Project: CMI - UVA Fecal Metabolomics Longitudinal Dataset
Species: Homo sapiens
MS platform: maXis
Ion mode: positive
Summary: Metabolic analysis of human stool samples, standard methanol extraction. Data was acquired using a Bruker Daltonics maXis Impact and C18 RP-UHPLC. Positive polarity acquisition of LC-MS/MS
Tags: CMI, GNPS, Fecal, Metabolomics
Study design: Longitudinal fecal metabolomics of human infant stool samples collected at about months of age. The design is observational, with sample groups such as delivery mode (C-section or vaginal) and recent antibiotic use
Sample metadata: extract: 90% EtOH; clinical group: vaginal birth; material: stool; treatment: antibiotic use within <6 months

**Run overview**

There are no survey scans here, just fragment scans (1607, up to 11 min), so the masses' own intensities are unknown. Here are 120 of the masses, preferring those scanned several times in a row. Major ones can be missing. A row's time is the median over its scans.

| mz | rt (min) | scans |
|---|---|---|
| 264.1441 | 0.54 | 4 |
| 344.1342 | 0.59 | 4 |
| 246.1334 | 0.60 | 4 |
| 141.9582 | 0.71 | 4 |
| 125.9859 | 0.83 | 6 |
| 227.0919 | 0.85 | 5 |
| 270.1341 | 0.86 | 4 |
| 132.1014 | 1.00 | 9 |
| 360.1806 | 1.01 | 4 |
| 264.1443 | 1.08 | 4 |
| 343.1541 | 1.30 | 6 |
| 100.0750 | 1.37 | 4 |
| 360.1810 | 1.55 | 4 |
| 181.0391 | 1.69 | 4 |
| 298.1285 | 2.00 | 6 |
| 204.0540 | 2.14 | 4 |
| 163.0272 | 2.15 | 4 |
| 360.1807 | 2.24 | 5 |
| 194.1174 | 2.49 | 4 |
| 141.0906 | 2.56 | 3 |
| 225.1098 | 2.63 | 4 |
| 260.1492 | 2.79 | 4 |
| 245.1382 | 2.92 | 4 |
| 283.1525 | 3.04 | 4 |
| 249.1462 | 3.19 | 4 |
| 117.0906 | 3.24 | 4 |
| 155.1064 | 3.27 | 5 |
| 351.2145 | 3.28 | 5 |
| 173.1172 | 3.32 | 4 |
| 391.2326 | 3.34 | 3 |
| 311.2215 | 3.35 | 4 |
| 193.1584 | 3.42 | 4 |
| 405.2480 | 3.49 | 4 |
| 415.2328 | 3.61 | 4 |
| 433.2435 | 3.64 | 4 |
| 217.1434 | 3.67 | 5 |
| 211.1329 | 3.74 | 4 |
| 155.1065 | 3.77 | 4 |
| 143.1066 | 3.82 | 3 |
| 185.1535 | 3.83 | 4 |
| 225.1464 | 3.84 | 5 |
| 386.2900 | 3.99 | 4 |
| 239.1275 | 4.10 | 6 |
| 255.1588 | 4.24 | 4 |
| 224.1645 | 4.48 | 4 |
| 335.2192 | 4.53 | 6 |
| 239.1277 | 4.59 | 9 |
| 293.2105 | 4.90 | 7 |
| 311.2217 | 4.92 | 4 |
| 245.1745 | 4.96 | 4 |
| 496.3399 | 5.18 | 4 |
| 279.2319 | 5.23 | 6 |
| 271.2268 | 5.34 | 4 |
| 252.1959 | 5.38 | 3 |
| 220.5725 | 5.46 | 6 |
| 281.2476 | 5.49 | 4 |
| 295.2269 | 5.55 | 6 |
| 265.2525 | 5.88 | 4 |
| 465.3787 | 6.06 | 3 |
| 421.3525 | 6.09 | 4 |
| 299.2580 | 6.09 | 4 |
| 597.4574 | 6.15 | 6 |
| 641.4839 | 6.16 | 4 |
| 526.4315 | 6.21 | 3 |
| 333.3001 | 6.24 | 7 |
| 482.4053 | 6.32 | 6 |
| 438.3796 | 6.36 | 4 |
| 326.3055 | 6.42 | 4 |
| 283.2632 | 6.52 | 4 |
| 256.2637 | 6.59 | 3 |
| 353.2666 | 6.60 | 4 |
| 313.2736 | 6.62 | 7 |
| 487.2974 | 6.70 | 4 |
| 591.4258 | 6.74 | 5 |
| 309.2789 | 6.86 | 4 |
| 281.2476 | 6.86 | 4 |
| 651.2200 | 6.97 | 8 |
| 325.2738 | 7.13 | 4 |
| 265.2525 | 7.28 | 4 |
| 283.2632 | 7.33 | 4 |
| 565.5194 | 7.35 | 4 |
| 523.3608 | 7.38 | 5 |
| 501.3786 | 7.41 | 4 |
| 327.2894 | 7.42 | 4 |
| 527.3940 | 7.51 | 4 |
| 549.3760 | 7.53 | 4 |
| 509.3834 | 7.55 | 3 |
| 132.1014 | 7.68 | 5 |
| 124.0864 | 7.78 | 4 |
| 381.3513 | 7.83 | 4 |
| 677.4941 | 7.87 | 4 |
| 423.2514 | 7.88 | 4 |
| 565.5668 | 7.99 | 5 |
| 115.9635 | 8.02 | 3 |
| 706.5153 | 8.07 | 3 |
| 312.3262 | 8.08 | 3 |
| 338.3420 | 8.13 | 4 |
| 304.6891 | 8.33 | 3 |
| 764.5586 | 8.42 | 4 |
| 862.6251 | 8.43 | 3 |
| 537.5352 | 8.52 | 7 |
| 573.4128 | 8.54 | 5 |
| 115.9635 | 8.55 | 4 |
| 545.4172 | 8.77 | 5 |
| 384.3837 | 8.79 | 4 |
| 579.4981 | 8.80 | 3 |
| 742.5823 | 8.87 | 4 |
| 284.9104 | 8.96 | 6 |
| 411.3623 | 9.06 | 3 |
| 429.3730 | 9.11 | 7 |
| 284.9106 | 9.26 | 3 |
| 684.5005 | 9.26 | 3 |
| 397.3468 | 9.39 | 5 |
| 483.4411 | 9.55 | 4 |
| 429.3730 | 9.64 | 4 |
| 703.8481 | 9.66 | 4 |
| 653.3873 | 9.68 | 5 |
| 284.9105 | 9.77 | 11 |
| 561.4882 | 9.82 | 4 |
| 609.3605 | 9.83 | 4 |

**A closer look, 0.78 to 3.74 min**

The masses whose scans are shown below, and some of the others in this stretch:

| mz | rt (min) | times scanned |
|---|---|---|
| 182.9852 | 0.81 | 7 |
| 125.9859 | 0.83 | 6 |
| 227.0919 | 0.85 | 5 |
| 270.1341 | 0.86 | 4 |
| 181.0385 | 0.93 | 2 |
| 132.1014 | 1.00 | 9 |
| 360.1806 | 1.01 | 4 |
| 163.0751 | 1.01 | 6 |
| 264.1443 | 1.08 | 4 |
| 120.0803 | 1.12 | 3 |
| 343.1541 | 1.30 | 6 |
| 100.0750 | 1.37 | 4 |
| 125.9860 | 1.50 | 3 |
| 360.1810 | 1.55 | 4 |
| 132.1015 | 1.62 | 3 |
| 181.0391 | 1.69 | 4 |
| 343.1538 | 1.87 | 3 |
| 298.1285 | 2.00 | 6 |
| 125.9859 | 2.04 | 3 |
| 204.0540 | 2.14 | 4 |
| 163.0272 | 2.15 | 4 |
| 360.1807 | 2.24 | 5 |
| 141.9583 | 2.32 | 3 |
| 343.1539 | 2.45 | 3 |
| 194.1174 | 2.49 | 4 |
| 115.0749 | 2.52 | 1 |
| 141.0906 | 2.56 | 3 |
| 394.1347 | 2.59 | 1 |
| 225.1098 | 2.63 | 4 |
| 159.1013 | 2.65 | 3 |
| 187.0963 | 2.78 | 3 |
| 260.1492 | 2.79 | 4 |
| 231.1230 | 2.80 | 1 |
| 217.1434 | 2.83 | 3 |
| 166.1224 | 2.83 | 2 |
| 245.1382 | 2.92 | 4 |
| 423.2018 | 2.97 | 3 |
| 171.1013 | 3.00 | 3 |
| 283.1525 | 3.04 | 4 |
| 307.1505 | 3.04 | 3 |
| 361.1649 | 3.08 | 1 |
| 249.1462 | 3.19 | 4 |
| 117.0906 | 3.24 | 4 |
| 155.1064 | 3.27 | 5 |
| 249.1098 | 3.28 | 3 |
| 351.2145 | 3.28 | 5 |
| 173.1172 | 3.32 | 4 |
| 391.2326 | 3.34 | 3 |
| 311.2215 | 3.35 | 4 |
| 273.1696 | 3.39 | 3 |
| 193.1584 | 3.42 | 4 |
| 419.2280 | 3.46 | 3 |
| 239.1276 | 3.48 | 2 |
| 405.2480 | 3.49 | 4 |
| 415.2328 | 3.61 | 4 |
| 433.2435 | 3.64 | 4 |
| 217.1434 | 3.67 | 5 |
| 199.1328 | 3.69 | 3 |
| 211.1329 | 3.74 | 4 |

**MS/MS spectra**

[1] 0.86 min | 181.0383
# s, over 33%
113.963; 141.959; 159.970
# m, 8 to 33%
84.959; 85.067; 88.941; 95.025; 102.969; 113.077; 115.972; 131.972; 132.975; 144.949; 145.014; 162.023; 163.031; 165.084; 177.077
Reads as inorganic or metal-containing ion. Estimated probability 0.65.

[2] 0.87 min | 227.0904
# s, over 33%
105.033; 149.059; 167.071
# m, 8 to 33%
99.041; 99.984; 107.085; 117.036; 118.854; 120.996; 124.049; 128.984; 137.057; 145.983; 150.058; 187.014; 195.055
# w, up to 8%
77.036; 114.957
Ion formula probably C11H15O5+. This scan alone may not settle the call. Estimated probability 0.84.
Assigned peaks: 149.059 = C9H9O2+ loss of C2H6O3 | 107.085 = C8H11+ | 105.033 = C7H5O+
Candidates for C11H14O5 [M+H]+, with the chance of each: 5% epoxyserinone B, COC1=CC(=O)C2(C)OC23CC(C)OC13O | 3% C=C1C2OC(OC)C3C1C1OC1C3(CO)O2 | 3% CC(=O)OC1CCC(=O)C2COC(=O)C12C | 89% something else

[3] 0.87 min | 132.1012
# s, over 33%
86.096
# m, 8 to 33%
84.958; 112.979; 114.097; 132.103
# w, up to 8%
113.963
Ion formula probably C6H14NO2+. This scan alone may not settle the call. Estimated probability 0.71.
Assigned peaks: 86.096 = C5H12N+ loss of CH2O2
Candidates for C6H13NO2 [M+H]+, with the chance of each: 31% Leucine, CC(C)CC(N)C(=O)O | 4% Isoleucine, CCC(C)C(N)C(=O)O | 65% something else

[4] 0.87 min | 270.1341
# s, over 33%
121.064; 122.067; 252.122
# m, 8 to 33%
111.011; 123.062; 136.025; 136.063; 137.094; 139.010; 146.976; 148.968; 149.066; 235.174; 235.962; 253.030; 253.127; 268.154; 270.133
Ion formula probably C13H20NO5+. This scan alone may not settle the call. Some main peaks are unassigned, so the spectrum may be mixed.

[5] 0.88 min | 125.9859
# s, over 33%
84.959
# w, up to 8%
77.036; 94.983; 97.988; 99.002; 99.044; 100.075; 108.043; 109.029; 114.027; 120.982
Likely calcium adduct ion: CaC3H4NO2+. Estimated probability 0.65.

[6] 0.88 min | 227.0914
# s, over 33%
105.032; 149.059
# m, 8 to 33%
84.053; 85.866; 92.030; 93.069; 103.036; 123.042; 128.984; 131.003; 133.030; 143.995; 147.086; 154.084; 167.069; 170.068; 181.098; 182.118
Ion formula probably C11H15O5+.

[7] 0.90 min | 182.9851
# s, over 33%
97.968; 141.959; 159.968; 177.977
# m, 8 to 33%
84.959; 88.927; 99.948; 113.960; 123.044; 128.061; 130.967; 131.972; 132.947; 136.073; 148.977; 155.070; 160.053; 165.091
Reads as inorganic or metal-containing ion. Estimated probability 0.80.

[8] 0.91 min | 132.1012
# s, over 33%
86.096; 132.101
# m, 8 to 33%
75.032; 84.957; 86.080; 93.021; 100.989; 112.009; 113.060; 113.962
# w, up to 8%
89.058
Ion C6H14NO2+, likely [M+H]+ of C6H13NO2; structure open. Estimated probability 0.90. Likely class: Carboxylic acids and derivatives. This scan alone may not settle the call.
Assigned peaks: 132.101 = C6H14NO2+ precursor | 86.096 = C5H12N+ loss of CH2O2
Candidates for C6H13NO2 [M+H]+, with the chance of each: 43% Leucine, CC(C)CC(N)C(=O)O | 7% Isoleucine, CCC(C)C(N)C(=O)O | 50% something else

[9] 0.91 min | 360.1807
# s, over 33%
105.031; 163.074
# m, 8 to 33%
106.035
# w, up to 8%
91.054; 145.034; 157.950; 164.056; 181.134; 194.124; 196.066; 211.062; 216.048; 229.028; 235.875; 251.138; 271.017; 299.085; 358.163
Composition C20H26NO5+; not identified further. This scan alone may not settle the call. Estimated probability 0.94.
Assigned peaks: 163.074 = C10H11O2+ | 91.054 = C7H7+

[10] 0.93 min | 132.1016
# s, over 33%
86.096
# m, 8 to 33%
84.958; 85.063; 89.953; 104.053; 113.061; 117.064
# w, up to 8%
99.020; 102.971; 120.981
Ion C6H14NO2+, likely [M+H]+ of C6H13NO2; structure open. Estimated probability 0.90. Likely class: Carboxylic acids and derivatives. This scan alone may not settle the call.
Assigned peaks: 86.096 = C5H12N+ loss of CH2O2
Candidates for C6H13NO2 [M+H]+, with the chance of each: 27% Isoleucine, CCC(C)C(N)C(=O)O | 4% Leucine, CC(C)CC(N)C(=O)O | 69% something else

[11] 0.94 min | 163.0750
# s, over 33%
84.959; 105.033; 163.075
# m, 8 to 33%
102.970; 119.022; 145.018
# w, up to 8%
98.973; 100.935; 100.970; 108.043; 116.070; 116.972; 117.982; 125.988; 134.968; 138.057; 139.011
Composition C10H11O2+; not identified further.

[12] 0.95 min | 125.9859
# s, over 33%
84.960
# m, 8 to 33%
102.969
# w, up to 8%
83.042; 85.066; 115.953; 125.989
Likely calcium adduct ion: CaC3H4NO2+. This scan alone may not settle the call. Estimated probability 0.88.

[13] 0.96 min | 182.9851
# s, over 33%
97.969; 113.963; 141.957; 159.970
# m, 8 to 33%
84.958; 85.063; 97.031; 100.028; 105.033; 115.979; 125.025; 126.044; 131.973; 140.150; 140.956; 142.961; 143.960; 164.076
Reads as inorganic or metal-containing ion. This scan alone may not settle the call. Estimated probability 0.78.

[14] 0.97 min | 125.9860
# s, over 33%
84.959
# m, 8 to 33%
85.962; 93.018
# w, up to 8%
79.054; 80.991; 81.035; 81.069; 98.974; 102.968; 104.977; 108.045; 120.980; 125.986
Likely calcium adduct ion: CaC3H4NO2+. Estimated probability 0.65.

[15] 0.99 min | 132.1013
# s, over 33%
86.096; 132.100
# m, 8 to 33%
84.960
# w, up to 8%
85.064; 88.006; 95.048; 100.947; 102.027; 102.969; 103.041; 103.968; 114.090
Tentatively Leucine, CC(C)CC(N)C(=O)O or a related isomer (C6H13NO2, [M+H]+). Estimated probability 0.59. Likely class: Carboxylic acids and derivatives.
Assigned peaks: 132.100 = C6H14NO2+ precursor | 114.090 = C6H12NO+ loss of H2O | 86.096 = C5H12N+ loss of CH2O2 | 85.064 = C5H9O+ loss of CH5NO

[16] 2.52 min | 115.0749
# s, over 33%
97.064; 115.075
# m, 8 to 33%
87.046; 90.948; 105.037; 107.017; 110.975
Composition C6H11O2+; not identified further. This scan alone may not settle the call.

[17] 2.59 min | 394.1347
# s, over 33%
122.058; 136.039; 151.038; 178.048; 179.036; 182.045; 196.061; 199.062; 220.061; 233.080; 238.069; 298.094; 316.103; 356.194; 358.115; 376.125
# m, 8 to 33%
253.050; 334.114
No confident formula. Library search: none.

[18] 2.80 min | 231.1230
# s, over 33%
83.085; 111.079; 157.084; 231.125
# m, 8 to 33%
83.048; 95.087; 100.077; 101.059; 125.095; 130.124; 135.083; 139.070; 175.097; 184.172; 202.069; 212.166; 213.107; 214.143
Fragments with one fitting formula: 83.085 C6H11+. No confident formula. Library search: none.

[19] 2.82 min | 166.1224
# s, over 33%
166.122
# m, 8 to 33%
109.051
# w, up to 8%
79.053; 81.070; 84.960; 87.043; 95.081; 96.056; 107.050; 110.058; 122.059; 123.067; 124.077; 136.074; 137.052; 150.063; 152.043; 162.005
Ion formula probably C10H16NO+. Estimated probability 0.89.
Assigned peaks: 166.122 = C10H16NO+ precursor | 136.074 = C8H10NO+ loss of C2H6 | 123.067 = C7H9NO+• | 122.059 = C7H8NO+ loss of C3H8 | 109.051 = C6H7NO+• | 81.070 = C6H9+ loss of C4H7NO | 79.053 = C6H7+ loss of C4H9NO

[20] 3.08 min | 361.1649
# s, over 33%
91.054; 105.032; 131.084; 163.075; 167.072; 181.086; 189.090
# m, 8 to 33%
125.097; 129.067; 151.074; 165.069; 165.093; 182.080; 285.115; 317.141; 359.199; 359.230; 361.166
Possibly a dimer of the ion at 181.086. Fragments with one fitting formula: 131.084 C10H11+, 91.054 C7H7+. No confident formula. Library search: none.

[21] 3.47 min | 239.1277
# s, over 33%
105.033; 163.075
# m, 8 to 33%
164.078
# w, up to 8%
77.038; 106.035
Ion C13H19O4+, likely [M+H]+ of C13H18O4; structure open. Estimated probability 1.00.
Assigned peaks: 163.075 = C10H11O2+ loss of C3H8O2 | 105.033 = C7H5O+ | 77.038 = C6H5+

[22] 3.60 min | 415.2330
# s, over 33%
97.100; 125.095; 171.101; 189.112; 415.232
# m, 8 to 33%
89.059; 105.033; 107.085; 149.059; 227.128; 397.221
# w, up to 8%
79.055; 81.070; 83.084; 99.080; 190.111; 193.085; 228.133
Composition C21H35O8+; not identified further. Estimated probability 0.96.
Assigned peaks: 415.232 = C21H35O8+ precursor | 397.221 = C21H33O7+ loss of H2O | 227.128 = C12H19O4+ | 193.085 = C11H13O3+ | 189.112 = C9H17O4+ | 171.101 = C9H15O3+ | 149.059 = C9H9O2+ | 125.095 = C8H13O+ | 107.085 = C8H11+ | 105.033 = C7H5O+ | 99.080 = C6H11O+ | 97.100 = C7H13+ | 89.059 = C4H9O2+ | 81.070 = C6H9+

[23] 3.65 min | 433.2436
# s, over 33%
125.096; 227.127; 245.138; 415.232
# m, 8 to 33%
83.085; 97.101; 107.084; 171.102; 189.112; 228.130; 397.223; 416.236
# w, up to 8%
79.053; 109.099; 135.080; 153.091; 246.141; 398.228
Ion formula probably C21H37O9+.
Assigned peaks: 415.232 = C21H35O8+ loss of H2O | 227.127 = C12H19O4+ | 189.112 = C9H17O4+ | 171.102 = C9H15O3+ | 153.091 = C9H13O2+ | 125.096 = C8H13O+ | 107.084 = C8H11+ | 97.101 = C7H13+ | 83.085 = C6H11+ | 79.053 = C6H7+

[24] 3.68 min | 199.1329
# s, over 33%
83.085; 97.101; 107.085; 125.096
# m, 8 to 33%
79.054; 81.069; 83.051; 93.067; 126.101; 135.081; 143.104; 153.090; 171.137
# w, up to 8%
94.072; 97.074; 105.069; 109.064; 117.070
Composition C11H19O3+; not identified further. Estimated probability 1.00.
Assigned peaks: 171.137 = C10H19O2+ loss of CO | 153.090 = C9H13O2+ loss of C2H6O | 125.096 = C8H13O+ loss of C3H6O2 | 117.070 = C9H9+ | 109.064 = C7H9O+ loss of C4H10O2 | 107.085 = C8H11+ loss of C3H8O3 | 105.069 = C8H9+ | 97.101 = C7H13+ | 83.085 = C6H11+ | 81.069 = C6H9+ | 79.054 = C6H7+
Candidates for C11H20O4 [M+H-H2O]+, with the chance of each: 30% azelaic acid monoethyl ester, CCOC(=O)CCCCCCCC(=O)O | 70% something else

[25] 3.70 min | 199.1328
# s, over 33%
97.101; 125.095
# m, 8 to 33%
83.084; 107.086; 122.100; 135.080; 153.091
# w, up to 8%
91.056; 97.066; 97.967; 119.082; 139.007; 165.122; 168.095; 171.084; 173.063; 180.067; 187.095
Composition C11H19O3+; not identified further. Estimated probability 0.99.
Assigned peaks: 153.091 = C9H13O2+ loss of C2H6O | 135.080 = C9H11O+ | 125.095 = C8H13O+ loss of C3H6O2 | 107.086 = C8H11+ loss of C3H8O3 | 97.101 = C7H13+

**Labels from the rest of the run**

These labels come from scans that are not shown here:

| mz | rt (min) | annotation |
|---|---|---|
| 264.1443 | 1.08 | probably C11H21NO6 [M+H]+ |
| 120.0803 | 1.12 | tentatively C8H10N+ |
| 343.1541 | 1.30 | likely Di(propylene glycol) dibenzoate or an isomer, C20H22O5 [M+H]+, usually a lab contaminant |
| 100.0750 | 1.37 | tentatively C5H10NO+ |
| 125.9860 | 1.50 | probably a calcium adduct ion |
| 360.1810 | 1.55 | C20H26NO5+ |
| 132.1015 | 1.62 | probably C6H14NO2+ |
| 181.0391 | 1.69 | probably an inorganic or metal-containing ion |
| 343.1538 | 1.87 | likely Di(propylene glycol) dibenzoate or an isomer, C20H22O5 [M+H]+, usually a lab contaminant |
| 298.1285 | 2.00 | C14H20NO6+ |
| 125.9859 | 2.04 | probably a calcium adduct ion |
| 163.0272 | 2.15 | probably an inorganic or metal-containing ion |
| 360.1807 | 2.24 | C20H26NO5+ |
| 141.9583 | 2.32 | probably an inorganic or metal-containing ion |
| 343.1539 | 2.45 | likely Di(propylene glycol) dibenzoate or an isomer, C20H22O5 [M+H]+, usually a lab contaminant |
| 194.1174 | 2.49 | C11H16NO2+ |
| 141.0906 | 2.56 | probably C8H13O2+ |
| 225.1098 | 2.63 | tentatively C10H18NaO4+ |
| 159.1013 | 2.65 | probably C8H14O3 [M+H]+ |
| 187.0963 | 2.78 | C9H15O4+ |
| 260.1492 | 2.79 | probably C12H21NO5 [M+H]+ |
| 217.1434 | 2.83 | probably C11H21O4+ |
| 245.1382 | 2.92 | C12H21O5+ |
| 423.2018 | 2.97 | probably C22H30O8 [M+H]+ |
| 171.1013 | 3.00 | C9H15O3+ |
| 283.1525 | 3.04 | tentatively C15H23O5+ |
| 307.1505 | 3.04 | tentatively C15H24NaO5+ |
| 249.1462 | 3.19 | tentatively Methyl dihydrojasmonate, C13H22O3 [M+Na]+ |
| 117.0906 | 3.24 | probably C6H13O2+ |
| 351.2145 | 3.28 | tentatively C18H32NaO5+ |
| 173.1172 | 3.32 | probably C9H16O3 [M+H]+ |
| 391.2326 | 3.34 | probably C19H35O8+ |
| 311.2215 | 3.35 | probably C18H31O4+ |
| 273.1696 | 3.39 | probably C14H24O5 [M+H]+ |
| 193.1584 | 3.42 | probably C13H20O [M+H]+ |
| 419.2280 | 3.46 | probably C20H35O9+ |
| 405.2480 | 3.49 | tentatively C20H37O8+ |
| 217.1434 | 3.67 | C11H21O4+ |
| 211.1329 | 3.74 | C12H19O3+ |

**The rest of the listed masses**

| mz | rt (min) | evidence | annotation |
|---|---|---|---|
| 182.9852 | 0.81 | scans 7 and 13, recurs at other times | probably an inorganic or metal-containing ion (perhaps background, or a peak's tail) |
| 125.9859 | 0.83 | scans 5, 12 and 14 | probably a calcium adduct ion |
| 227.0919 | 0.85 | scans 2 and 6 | tentatively C11H15O5+ |
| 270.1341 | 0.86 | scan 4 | tentatively C13H20NO5+ (the spectrum may be mixed) |
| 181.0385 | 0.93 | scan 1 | probably an inorganic or metal-containing ion |
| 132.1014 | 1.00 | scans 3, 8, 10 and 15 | tentatively Leucine or an isomer, C6H13NO2 [M+H]+ |
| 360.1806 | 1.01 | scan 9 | probably C20H26NO5+ |
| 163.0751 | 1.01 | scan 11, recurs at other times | probably C10H11O2+ (perhaps background, or a peak's tail) |
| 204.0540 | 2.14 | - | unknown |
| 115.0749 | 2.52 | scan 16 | probably C6H11O2+ |
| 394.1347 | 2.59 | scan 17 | unknown |
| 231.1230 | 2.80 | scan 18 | unknown |
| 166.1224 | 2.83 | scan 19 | tentatively C10H16NO+ |
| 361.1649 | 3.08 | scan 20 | unknown |
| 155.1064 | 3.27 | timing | probably [M+H-H2O]+ of the molecule that gives 173.1172 (C9H16O3) |
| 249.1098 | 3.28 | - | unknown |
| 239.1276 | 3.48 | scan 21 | probably C13H18O4 [M+H]+ |
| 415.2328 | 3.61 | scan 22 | C21H35O8+ |
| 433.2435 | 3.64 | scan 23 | tentatively C21H37O9+ |
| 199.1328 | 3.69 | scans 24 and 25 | C11H19O3+ |

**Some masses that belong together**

- At 3.32 min, 2 masses probably come from one molecule, C9H16O3: 173.1172 [M+H]+ and 155.1064 [M+H-H2O]+.